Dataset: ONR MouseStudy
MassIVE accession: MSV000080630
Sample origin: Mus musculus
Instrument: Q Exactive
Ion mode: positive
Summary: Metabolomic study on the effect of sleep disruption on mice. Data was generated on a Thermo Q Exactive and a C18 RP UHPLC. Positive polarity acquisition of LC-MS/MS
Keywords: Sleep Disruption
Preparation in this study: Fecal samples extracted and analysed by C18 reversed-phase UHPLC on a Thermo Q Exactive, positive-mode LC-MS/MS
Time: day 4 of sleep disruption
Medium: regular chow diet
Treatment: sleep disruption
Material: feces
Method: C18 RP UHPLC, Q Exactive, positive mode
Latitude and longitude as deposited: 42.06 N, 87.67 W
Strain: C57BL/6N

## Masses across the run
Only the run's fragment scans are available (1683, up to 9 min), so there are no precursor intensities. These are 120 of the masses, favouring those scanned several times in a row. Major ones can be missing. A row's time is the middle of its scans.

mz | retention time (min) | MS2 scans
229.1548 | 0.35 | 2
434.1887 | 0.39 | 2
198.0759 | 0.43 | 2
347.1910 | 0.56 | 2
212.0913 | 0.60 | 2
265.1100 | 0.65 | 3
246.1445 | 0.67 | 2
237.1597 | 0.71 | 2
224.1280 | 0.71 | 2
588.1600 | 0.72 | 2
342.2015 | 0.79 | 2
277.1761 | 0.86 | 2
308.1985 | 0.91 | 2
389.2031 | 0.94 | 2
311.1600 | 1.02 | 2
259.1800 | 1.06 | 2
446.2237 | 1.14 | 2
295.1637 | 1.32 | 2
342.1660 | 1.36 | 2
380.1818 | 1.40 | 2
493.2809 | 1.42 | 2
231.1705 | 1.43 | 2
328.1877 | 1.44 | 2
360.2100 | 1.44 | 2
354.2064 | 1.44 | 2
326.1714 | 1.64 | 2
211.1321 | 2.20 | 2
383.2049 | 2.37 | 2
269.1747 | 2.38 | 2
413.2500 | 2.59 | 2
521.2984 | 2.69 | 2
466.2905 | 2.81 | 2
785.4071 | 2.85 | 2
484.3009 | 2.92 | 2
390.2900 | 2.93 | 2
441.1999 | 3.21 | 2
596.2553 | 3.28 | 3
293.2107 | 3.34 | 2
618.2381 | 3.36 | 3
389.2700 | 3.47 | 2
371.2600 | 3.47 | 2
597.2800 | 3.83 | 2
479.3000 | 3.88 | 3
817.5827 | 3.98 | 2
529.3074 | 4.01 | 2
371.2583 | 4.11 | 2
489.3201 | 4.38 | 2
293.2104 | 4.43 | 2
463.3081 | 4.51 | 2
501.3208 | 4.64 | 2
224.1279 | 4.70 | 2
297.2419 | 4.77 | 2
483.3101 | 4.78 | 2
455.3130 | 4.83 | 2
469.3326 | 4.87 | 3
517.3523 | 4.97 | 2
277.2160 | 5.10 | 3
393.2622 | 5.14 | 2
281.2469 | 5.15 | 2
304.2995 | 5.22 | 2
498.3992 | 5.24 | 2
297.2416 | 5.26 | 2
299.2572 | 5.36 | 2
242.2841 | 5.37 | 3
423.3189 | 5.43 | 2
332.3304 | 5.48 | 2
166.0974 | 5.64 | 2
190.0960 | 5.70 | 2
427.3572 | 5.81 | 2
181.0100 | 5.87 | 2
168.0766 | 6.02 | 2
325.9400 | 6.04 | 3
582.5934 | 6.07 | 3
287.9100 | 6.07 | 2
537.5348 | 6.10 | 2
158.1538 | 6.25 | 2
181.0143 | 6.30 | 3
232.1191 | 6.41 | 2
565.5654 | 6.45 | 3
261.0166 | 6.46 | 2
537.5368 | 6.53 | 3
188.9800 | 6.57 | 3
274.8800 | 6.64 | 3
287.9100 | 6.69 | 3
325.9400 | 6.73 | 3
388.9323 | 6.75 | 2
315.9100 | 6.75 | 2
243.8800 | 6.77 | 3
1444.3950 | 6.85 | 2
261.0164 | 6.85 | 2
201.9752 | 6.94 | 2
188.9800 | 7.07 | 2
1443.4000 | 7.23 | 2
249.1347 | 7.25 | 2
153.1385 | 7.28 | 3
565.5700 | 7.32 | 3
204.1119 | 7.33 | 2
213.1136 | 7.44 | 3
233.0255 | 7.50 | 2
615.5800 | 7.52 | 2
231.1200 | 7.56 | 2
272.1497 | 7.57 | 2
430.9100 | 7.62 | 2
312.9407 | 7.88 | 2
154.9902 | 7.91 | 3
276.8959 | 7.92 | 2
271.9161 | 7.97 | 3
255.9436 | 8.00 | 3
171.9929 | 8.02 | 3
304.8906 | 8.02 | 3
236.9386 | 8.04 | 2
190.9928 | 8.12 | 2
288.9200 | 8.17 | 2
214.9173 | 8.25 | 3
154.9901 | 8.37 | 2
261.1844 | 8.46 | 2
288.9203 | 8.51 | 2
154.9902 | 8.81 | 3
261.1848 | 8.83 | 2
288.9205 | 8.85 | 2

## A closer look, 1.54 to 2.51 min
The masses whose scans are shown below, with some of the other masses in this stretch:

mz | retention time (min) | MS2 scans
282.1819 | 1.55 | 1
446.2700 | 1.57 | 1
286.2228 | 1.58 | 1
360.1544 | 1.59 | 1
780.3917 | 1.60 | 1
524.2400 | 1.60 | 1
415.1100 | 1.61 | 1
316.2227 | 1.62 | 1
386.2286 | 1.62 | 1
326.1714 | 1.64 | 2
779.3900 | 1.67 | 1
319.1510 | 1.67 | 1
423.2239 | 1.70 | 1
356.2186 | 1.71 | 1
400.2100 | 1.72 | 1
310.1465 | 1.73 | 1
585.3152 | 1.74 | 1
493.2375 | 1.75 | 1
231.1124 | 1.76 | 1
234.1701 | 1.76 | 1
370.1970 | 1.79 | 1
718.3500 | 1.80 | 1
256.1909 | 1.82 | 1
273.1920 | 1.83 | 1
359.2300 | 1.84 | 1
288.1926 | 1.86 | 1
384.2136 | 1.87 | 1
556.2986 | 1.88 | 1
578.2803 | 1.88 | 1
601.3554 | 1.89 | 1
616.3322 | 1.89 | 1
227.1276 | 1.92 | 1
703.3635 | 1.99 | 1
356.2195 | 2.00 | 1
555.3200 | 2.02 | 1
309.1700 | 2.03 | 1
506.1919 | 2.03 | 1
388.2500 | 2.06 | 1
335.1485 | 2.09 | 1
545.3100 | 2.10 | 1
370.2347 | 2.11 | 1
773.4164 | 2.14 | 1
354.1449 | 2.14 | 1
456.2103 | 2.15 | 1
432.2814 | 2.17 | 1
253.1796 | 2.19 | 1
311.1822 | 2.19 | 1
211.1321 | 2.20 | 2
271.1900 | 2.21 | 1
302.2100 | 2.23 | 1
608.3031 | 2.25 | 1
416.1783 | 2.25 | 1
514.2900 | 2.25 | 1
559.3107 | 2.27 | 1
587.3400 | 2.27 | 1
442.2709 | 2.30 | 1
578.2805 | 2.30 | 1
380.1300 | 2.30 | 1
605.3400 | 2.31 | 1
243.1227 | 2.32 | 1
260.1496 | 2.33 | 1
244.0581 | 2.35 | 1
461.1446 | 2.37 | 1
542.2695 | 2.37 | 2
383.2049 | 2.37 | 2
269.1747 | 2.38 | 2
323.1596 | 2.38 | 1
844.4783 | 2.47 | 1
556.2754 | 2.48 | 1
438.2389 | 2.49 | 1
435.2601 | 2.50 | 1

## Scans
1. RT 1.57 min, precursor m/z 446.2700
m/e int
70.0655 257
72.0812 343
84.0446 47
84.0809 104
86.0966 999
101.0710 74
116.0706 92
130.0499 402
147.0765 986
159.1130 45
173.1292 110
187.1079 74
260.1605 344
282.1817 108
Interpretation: Fragments with one fitting formula: 147.0765 C5H11N2O3+, 130.0499 C5H8NO3+, 116.0706 C5H10NO2+, 101.0710 C4H9N2O+, 86.0966 C5H12N+, 84.0809 C5H10N+, 72.0812 C4H10N+, 70.0655 C4H8N+.

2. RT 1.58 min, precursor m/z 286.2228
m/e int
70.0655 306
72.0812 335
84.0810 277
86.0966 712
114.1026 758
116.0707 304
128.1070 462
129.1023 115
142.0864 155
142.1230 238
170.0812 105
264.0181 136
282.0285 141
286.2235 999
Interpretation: Ion formula probably C13H28N5O2+.
Peak assignments:
  70.0655 C4H8N+
  72.0812 C4H10N+
  84.0810 C5H10N+
  86.0966 C5H12N+
  114.1026 C5H12N3+ (C8H16N2O2 lost)
  116.0707 C5H10NO2+ (C8H18N4 lost)
  128.1070 C7H14NO+ (C6H14N4O lost)
  129.1023 C6H13N2O+ (C7H15N3O lost)
  142.0864 C7H12NO2+ (C6H16N4 lost)
  142.1230 C8H16NO+ (C5H12N4O lost)
  286.2235 C13H28N5O2+ precursor
Ranked candidates for C13H27N5O2 [M+H]+:
  CC(=O)NC(CC(C)C)C(=O)NCCCCNC(=N)N (in silico) (16%)
  none of these (84%)

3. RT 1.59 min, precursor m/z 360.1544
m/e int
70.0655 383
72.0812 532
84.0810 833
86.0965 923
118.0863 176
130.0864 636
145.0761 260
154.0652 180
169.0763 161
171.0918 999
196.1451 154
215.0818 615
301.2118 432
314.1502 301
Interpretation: Ion C18H22N3O5+, likely [M+H]+ of C18H21N3O5; structure open.
Peak assignments:
  70.0655 C4H8N+
  72.0812 C4H10N+
  84.0810 C5H10N+
  86.0965 C5H12N+
  118.0863 C5H12NO2+
  130.0864 C6H12NO2+
  145.0761 C9H9N2+
  154.0652 C11H8N+
  169.0763 C11H9N2+ (C7H13NO5 lost)
  171.0918 C11H11N2+ (C7H11NO5 lost)
  196.1451 C10H18N3O+ (C8H4O4 lost)
  215.0818 C12H11N2O2+ (C6H11NO3 lost)
  314.1502 C17H20N3O3+ (CH2O2 lost)

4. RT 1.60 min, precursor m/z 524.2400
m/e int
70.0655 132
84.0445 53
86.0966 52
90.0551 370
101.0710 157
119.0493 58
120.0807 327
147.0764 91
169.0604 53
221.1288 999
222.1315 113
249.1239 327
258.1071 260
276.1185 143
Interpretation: Fragments with one fitting formula: 169.0604 C7H9N2O3+, 147.0764 C5H11N2O3+, 120.0807 C8H10N+, 101.0710 C4H9N2O+, 90.0551 C3H8NO2+, 86.0966 C5H12N+, 84.0445 C4H6NO+, 70.0655 C4H8N+.

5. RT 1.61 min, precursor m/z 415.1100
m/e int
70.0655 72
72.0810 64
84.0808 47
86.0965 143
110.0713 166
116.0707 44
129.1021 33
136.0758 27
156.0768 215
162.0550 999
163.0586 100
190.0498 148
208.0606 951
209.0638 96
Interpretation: Ion formula probably C20H19N2O8+.
Peak assignments:
  70.0655 C4H8N+
  72.0810 C4H10N+
  84.0808 C5H10N+
  116.0707 C5H10NO2+
  162.0550 C9H8NO2+
  190.0498 C10H8NO3+
  208.0606 C10H10NO4+

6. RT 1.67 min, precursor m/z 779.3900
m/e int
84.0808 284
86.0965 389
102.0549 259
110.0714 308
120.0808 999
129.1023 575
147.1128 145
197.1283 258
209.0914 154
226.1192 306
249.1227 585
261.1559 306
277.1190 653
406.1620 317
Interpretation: Ion C35H55N8O12+, likely [M+H]+ of C35H54N8O12; structure open. Class: Carboxylic acids and derivatives.
Peak assignments:
  84.0808 C5H10N+
  86.0965 C5H12N+
  102.0549 C4H8NO2+
  110.0714 C5H8N3+
  120.0808 C8H10N+
  129.1023 C6H13N2O+
  147.1128 C6H15N2O2+
  197.1283 C10H17N2O2+
  209.0914 C10H13N2O3+
  226.1192 C10H16N3O3+
  249.1227 C13H17N2O3+

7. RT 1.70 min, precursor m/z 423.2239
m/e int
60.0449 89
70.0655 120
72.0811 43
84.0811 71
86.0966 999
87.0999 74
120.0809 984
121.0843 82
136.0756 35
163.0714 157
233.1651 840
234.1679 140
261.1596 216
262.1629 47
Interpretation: Ion C20H31N4O6+, likely [M+H]+ of C20H30N4O6; structure open. Class: Polypeptides.
Peak assignments:
  60.0449 C2H6NO+
  70.0655 C4H8N+
  72.0811 C4H10N+
  84.0811 C5H10N+
  86.0966 C5H12N+
  120.0809 C8H10N+
  163.0714 C5H11N2O4+
  233.1651 C14H21N2O+ (C6H10N2O5 lost)
  261.1596 C15H21N2O2+ (C5H10N2O4 lost)
Ranked candidates for C20H30N4O6 [M+H]+:
  CCC(C)C(NC(=O)C(N)Cc1ccccc1)C(=O)NC(CO)C(=O)NCC(=O)O (in silico) (18%)
  none of these (82%)

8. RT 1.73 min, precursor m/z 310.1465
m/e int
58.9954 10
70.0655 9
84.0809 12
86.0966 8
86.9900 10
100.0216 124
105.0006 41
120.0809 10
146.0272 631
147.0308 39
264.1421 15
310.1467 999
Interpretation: Level 4: C16H23NO3S | [M+H]+.
Peak assignments:
  100.0216 C4H6NS+
  105.0006 C3H5O2S+
  146.0272 C5H8NO2S+ (C11H16O lost)
  310.1467 C16H24NO3S+ precursor

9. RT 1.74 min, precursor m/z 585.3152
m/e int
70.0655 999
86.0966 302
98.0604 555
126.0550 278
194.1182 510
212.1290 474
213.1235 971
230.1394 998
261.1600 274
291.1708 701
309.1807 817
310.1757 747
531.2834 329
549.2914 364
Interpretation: Ion C27H45N4O10+, likely [M+H]+ of C27H44N4O10; structure open.
Peak assignments:
  70.0655 C4H8N+
  86.0966 C5H12N+
  98.0604 C5H8NO+
  126.0550 C6H8NO2+
  194.1182 C11H16NO2+
  212.1290 C11H18NO3+
  213.1235 C10H17N2O3+
  230.1394 C11H20NO4+
  261.1600 C15H21N2O2+
  291.1708 C16H23N2O3+
  309.1807 C16H25N2O4+
  310.1757 C15H24N3O4+
  531.2834 C27H39N4O7+ (3 H2O lost)
  549.2914 C27H41N4O8+ (2 H2O lost)
Ranked candidates for C27H44N4O10 [M+H]+:
  CC(C)CC(NCC(=O)C(O)C(O)C(O)CO)C(=O)N1CCCC1C(=O)N1CCCC1C(=O)N1CCCC1C(=O)O (in silico) (11%)
  CCC(C)C(NCC(=O)C(O)C(O)C(O)CO)C(=O)N1CCCC1C(=O)N1CCCC1C(=O)N1CCCC1C(=O)O (in silico) (3%)
  none of these (86%)

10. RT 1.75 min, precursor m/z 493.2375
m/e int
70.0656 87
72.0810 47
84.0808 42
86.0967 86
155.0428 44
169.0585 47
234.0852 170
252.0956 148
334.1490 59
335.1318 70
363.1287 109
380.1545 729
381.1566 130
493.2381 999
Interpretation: Ion C20H34N6NaO7+, likely [M+Na]+ of C20H34N6O7; structure open.
Peak assignments:
  70.0656 C4H8N+
  72.0810 C4H10N+
  84.0808 C5H10N+
  86.0967 C5H12N+
  155.0428 C4H8N2NaO3+
  169.0585 C5H10N2NaO3+
  234.0852 C9H13N3NaO3+
  363.1287 C14H20N4NaO6+ (C6H14N2O lost)
  493.2381 C20H34N6NaO7+ precursor
Ranked candidates for C20H34N6O7 [M+Na]+:
  CCC(C)C(NC(=O)C(CCC(N)=O)NC(=O)C1CCCN1C(=O)C(N)CC(N)=O)C(=O)O (in silico) (10%)
  none of these (90%)

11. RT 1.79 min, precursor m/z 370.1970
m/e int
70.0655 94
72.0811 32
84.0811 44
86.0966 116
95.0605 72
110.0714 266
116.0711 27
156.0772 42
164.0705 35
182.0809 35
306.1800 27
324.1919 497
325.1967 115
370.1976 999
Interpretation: Ion C17H28N3O6+, likely [M+H]+ of C17H27N3O6; structure open. Class: Carboxylic acids and derivatives.
Peak assignments:
  70.0655 C4H8N+
  72.0811 C4H10N+
  84.0811 C5H10N+
  86.0966 C5H12N+
  95.0605 C5H7N2+
  110.0714 C5H8N3+
  116.0711 C5H10NO2+
  156.0772 C6H10N3O2+
  164.0705 C9H10NO2+
  182.0809 C9H12NO3+ (C8H16N2O3 lost)
  306.1800 C16H24N3O3+ (CH2O2 + H2O lost)
  324.1919 C16H26N3O4+ (CH2O2 lost)
  370.1976 C17H28N3O6+ precursor
Ranked candidates for C17H27N3O6 [M+H]+:
  O=C(O)CCCCCCCCC(O)C(=O)NC(Cc1cnc[nH]1)C(=O)O (in silico) (9%)
  O=C(O)CCCCCCCC(O)CC(=O)NC(Cc1cnc[nH]1)C(=O)O (in silico) (5%)
  none of these (86%)

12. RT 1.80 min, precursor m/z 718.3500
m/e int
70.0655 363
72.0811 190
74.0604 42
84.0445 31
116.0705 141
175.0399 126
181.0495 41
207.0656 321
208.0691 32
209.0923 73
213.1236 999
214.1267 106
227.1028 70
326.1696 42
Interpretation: Fragments with one fitting formula: 116.0705 C5H10NO2+, 72.0811 C4H10N+, 70.0655 C4H8N+.

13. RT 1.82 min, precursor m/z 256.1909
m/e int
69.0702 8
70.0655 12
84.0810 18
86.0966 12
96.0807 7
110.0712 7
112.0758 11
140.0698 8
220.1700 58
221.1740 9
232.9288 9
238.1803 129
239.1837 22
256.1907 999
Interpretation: Ion C14H26NO3+, likely [M+H]+ of C14H25NO3; structure open.
Peak assignments:
  69.0702 C5H9+ (C9H17NO3 lost)
  70.0655 C4H8N+ (C10H18O3 lost)
  84.0810 C5H10N+ (C9H16O3 lost)
  86.0966 C5H12N+ (C9H14O3 lost)
  96.0807 C6H10N+ (C8H16O3 lost)
  112.0758 C6H10NO+ (C8H16O2 lost)
  140.0698 C7H10NO2+ (C7H16O lost)
  220.1700 C14H22NO+ (2 H2O lost)
  238.1803 C14H24NO2+ (H2O lost)
  256.1907 C14H26NO3+ precursor

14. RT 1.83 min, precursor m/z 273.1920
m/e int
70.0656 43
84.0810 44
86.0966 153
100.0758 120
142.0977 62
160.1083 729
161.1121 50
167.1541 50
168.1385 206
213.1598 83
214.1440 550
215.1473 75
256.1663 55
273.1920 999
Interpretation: Ion C12H25N4O3+, likely [M+H]+ of C12H24N4O3; structure open. Class: Carboxylic acids and derivatives.
Peak assignments:
  70.0656 C4H8N+
  84.0810 C5H10N+ (C7H15N3O3 lost)
  86.0966 C5H12N+ (C7H13N3O3 lost)
  100.0758 C5H10NO+ (C7H15N3O2 lost)
  142.0977 C6H12N3O+ (C6H13NO2 lost)
  160.1083 C6H14N3O2+ (C6H11NO lost)
  167.1541 C10H19N2+ (C2H6N2O3 lost)
  168.1385 C10H18NO+ (C2H7N3O2 lost)
  213.1598 C11H21N2O2+ (CH4N2O lost)
  214.1440 C11H20NO3+ (CH5N3 lost)
  256.1663 C12H22N3O3+ (NH3 lost)
  273.1920 C12H25N4O3+ precursor
Ranked candidates for C12H24N4O3 [M+H]+:
  CCC(C)C(NC(=O)CCCCNC(=N)N)C(=O)O (in silico) (18%)
  CC(C)CC(NC(=O)CCCCNC(=N)N)C(=O)O (in silico) (4%)
  none of these (78%)

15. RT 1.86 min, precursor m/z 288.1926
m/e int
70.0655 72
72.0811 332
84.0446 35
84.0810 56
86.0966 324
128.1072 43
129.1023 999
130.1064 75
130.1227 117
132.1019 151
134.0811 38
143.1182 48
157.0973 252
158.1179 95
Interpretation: Ion C13H26N3O4+, likely [M+H]+ of C13H25N3O4; structure open. Class: Carboxylic acids and derivatives.
Peak assignments:
  70.0655 C4H8N+
  72.0811 C4H10N+
  84.0810 C5H10N+
  86.0966 C5H12N+
  128.1072 C7H14NO+ (C6H12N2O3 lost)
  129.1023 C6H13N2O+ (C7H13NO3 lost)
  130.1227 C7H16NO+ (C6H10N2O3 lost)
  132.1019 C6H14NO2+ (C7H12N2O2 lost)
  143.1182 C7H15N2O+ (C6H11NO3 lost)
  157.0973 C7H13N2O2+ (C6H13NO2 lost)
  158.1179 C8H16NO2+ (C5H10N2O2 lost)
Ranked candidates for C13H25N3O4 [M+H]+:
  Gly-Val-Leu, CC(C)CC(NC(=O)C(NC(=O)CN)C(C)C)C(=O)O (32%)
  Gly-Val-Ile, CCC(C)C(NC(=O)C(NC(=O)CN)C(C)C)C(=O)O (7%)
  none of these (61%)

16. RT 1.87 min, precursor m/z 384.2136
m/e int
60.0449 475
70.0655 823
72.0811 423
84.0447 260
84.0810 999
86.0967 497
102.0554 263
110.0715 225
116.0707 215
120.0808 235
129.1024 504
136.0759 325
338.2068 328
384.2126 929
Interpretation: The ion is C18H30N3O6+. This ion alone may not settle the call.
Peak assignments:
  60.0449 C2H6NO+
  70.0655 C4H8N+
  72.0811 C4H10N+
  84.0447 C4H6NO+
  84.0810 C5H10N+
  86.0967 C5H12N+
  102.0554 C4H8NO2+
  110.0715 C5H8N3+
  116.0707 C5H10NO2+
  120.0808 C8H10N+
  129.1024 C6H13N2O+
  136.0759 C8H10NO+
  338.2068 C17H28N3O4+ (CH2O2 lost)
  384.2126 C18H30N3O6+ precursor

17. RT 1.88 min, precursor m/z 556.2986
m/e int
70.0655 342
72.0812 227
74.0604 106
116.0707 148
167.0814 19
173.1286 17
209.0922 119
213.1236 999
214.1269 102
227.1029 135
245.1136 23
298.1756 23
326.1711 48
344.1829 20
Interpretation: Ion C25H42N5O9+, likely [M+H]+ of C25H41N5O9; structure open. Class: Polypeptides.
Peak assignments:
  70.0655 C4H8N+
  72.0812 C4H10N+
  74.0604 C3H8NO+
  116.0707 C5H10NO2+
  209.0922 C10H13N2O3+
  213.1236 C10H17N2O3+
  227.1029 C10H15N2O4+
  326.1711 C15H24N3O5+
Ranked candidates for C25H41N5O9 [M+H]+:
  CC(=O)NC(C(=O)NC(C(=O)NC(C(=O)N1CCCC1C(=O)N1CCCC1C(=O)O)C(C)C)C(C)O)C(C)O (in silico) (20%)
  none of these (80%)

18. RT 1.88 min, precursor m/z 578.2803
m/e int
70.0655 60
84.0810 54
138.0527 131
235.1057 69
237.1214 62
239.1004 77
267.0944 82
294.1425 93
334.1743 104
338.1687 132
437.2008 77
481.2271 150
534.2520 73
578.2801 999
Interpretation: Appears at about the same time as scan 17, and the two masses fit one molecule, C25H41N5O9, as [M+H]+ there and [M+Na]+ here. So this ion is probably C25H41N5NaO9+.
Peak assignments:
  70.0655 C4H8N+
  84.0810 C5H10N+
  138.0527 C5H9NNaO2+
  235.1057 C10H16N2NaO3+
  237.1214 C10H18N2NaO3+
  239.1004 C9H16N2NaO4+
  534.2520 C23H37N5NaO8+ (C2H4O lost)
  578.2801 C25H41N5NaO9+ precursor

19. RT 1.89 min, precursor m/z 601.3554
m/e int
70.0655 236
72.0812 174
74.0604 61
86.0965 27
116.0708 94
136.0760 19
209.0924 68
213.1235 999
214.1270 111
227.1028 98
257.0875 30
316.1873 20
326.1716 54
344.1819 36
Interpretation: Ion formula probably C27H49N6O9+.
Peak assignments:
  70.0655 C4H8N+
  72.0812 C4H10N+
  74.0604 C3H8NO+
  116.0708 C5H10NO2+
  209.0924 C10H13N2O3+
  213.1235 C10H17N2O3+
  326.1716 C15H24N3O5+

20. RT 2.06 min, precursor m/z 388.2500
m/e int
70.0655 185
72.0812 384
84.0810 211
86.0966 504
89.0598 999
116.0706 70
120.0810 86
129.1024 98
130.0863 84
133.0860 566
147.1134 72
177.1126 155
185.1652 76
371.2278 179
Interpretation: Fragments with one fitting formula: 120.0810 C8H10N+, 116.0706 C5H10NO2+, 89.0598 C4H9O2+, 86.0966 C5H12N+, 84.0810 C5H10N+, 72.0812 C4H10N+, 70.0655 C4H8N+.

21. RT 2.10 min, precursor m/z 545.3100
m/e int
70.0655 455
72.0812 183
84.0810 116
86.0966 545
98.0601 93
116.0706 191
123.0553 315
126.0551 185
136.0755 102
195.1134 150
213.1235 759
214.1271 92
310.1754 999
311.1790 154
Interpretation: Ion formula probably C27H41N6O6+.
Peak assignments:
  70.0655 C4H8N+
  72.0812 C4H10N+
  84.0810 C5H10N+
  86.0966 C5H12N+
  98.0601 C5H8NO+
  116.0706 C5H10NO2+
  123.0553 C6H7N2O+
  126.0551 C6H8NO2+
  136.0755 C8H10NO+
  195.1134 C10H15N2O2+
  213.1235 C10H17N2O3+
  310.1754 C15H24N3O4+

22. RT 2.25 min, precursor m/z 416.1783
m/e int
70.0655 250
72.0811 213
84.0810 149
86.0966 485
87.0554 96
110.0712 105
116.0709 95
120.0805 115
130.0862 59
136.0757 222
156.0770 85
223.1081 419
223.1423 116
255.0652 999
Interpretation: [M+H]+ of C21H25N3O6; a weak lead is Ser-Tyr-Phe, NC(CO)C(=O)NC(Cc1ccc(O)cc1)C(=O)NC(Cc1ccccc1)C(=O)O or something close to it.
Peak assignments:
  70.0655 C4H8N+
  72.0811 C4H10N+
  84.0810 C5H10N+
  86.0966 C5H12N+
  87.0554 C3H7N2O+
  110.0712 C5H8N3+
  116.0709 C5H10NO2+
  120.0805 C8H10N+
  130.0862 C6H12NO2+
  136.0757 C8H10NO+
  156.0770 C6H10N3O2+
  223.1081 C11H15N2O3+ (C10H11NO3 lost)
  255.0652 C15H11O4+ (C6H15N3O2 lost)

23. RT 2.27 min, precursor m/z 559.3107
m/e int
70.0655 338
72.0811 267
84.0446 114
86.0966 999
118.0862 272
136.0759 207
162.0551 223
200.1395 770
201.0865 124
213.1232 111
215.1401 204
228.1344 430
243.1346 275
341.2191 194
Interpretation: Ion C24H43N6O9+, likely [M+H]+ of C24H42N6O9; structure open.
Peak assignments:
  70.0655 C4H8N+
  72.0811 C4H10N+
  84.0446 C4H6NO+
  86.0966 C5H12N+
  118.0862 C5H12NO2+
  136.0759 C8H10NO+
  162.0551 C9H8NO2+
  200.1395 C9H18N3O2+
  201.0865 C8H13N2O4+
  213.1232 C10H17N2O3+
  215.1401 C10H19N2O3+
  228.1344 C10H18N3O3+

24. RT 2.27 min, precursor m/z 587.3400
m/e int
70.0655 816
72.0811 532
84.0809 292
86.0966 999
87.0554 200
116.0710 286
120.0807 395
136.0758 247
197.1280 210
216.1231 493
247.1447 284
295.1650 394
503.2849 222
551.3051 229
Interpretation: Ion formula probably C26H47N6O9+. This scan alone may not settle the call.
Peak assignments:
  70.0655 C4H8N+
  72.0811 C4H10N+
  84.0809 C5H10N+
  86.0966 C5H12N+
  87.0554 C3H7N2O+
  116.0710 C5H10NO2+
  120.0807 C8H10N+
  136.0758 C8H10NO+
  197.1280 C10H17N2O2+
  216.1231 C10H18NO4+
  247.1447 C14H19N2O2+

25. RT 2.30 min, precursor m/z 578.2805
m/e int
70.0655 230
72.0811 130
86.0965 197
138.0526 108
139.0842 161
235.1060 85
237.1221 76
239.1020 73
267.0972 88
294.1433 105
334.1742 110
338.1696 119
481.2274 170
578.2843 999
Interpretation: Ion C25H41N5NaO9+, likely [M+Na]+ of C25H41N5O9; structure open.
Peak assignments:
  70.0655 C4H8N+
  72.0811 C4H10N+
  86.0965 C5H12N+
  138.0526 C5H9NNaO2+
  139.0842 C5H12N2NaO+
  235.1060 C10H16N2NaO3+
  239.1020 C11H15N2O4+
  267.0972 C12H15N2O5+
  578.2843 C25H41N5NaO9+ precursor

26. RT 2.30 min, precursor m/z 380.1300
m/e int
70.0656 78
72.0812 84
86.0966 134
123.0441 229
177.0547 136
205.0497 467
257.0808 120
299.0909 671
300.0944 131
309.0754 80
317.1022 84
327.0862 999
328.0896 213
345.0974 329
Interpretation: Likely metal adduct ion.

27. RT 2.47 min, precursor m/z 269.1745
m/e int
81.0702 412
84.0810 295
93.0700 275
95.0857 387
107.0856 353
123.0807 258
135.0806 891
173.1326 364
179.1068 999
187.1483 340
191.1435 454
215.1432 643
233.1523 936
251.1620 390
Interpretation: Precursor loses 3 H2O to 215.1432. Fragments with one fitting formula: 123.0807 C8H11O+, 107.0856 C8H11+, 95.0857 C7H11+, 93.0700 C7H9+, 84.0810 C5H10N+, 81.0702 C6H9+.

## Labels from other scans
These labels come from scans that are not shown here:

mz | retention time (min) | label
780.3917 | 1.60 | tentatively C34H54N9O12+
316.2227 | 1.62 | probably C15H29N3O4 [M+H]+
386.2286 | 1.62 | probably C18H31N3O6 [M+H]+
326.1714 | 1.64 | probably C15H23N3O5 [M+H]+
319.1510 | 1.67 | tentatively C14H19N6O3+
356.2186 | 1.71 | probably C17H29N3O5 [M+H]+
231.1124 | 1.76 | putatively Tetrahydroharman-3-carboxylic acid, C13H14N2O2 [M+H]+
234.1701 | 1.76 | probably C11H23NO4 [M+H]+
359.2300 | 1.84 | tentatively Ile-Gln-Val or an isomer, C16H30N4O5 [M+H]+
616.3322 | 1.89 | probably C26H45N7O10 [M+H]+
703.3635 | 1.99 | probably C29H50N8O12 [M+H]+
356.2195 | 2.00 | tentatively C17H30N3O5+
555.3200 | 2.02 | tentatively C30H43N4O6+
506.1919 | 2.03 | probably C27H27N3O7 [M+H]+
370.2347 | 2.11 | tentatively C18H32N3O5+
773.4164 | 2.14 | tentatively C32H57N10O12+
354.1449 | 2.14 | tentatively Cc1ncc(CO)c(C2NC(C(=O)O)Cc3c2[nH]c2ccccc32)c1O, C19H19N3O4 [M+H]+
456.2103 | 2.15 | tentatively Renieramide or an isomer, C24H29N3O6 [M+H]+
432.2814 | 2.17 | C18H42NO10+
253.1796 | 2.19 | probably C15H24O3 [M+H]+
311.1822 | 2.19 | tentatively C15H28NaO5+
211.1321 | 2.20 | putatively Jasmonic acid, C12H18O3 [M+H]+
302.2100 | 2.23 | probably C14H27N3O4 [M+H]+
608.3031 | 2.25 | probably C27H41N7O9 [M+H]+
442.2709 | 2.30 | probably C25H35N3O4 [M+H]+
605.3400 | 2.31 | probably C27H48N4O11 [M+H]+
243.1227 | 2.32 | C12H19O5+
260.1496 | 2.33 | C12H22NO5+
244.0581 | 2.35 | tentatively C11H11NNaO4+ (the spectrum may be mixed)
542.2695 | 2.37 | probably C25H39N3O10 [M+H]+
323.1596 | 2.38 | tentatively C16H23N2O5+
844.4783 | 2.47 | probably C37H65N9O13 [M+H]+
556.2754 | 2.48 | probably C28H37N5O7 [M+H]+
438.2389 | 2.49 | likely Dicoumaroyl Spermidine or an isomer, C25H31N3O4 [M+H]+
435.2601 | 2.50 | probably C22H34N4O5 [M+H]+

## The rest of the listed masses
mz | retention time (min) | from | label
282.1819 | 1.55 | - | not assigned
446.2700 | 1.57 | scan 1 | not assigned
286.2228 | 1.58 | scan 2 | tentatively C13H28N5O2+
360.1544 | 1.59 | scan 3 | probably C18H21N3O5 [M+H]+
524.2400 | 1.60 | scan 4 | not assigned
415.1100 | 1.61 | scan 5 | tentatively C20H19N2O8+
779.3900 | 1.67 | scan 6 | probably C35H54N8O12 [M+H]+
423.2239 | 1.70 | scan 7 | probably C20H30N4O6 [M+H]+
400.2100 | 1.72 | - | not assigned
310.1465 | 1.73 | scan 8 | probably C16H23NO3S [M+H]+
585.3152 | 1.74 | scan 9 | probably C27H44N4O10 [M+H]+
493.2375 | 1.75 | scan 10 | probably C20H34N6O7 [M+Na]+
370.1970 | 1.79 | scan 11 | probably C17H27N3O6 [M+H]+
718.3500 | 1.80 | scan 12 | not assigned
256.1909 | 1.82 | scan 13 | probably C14H25NO3 [M+H]+
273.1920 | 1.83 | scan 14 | probably C12H24N4O3 [M+H]+
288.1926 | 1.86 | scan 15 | probably C13H25N3O4 [M+H]+
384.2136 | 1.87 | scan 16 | probably C18H30N3O6+
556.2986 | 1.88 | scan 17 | probably C25H41N5O9 [M+H]+
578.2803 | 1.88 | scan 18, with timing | probably [M+Na]+ of the molecule that gives 556.2986 (C25H41N5O9)
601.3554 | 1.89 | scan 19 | tentatively C27H49N6O9+
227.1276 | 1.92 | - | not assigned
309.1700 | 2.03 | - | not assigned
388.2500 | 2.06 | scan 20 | not assigned
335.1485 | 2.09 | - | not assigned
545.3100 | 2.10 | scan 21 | tentatively C27H41N6O6+
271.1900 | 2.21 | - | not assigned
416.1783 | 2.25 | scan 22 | tentatively Ser-Tyr-Phe or an isomer, C21H25N3O6 [M+H]+
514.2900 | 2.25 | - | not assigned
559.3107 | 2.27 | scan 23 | probably C24H42N6O9 [M+H]+
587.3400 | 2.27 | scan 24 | tentatively C26H47N6O9+
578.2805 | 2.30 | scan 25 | probably C25H41N5O9 [M+Na]+
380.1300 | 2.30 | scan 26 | probably a metal adduct ion
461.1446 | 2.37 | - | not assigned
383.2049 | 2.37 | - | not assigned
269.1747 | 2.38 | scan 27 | not assigned

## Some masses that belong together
- At 1.88 min, 2 masses probably come from one molecule, C25H41N5O9: 556.2986 [M+H]+ and 578.2803 [M+Na]+.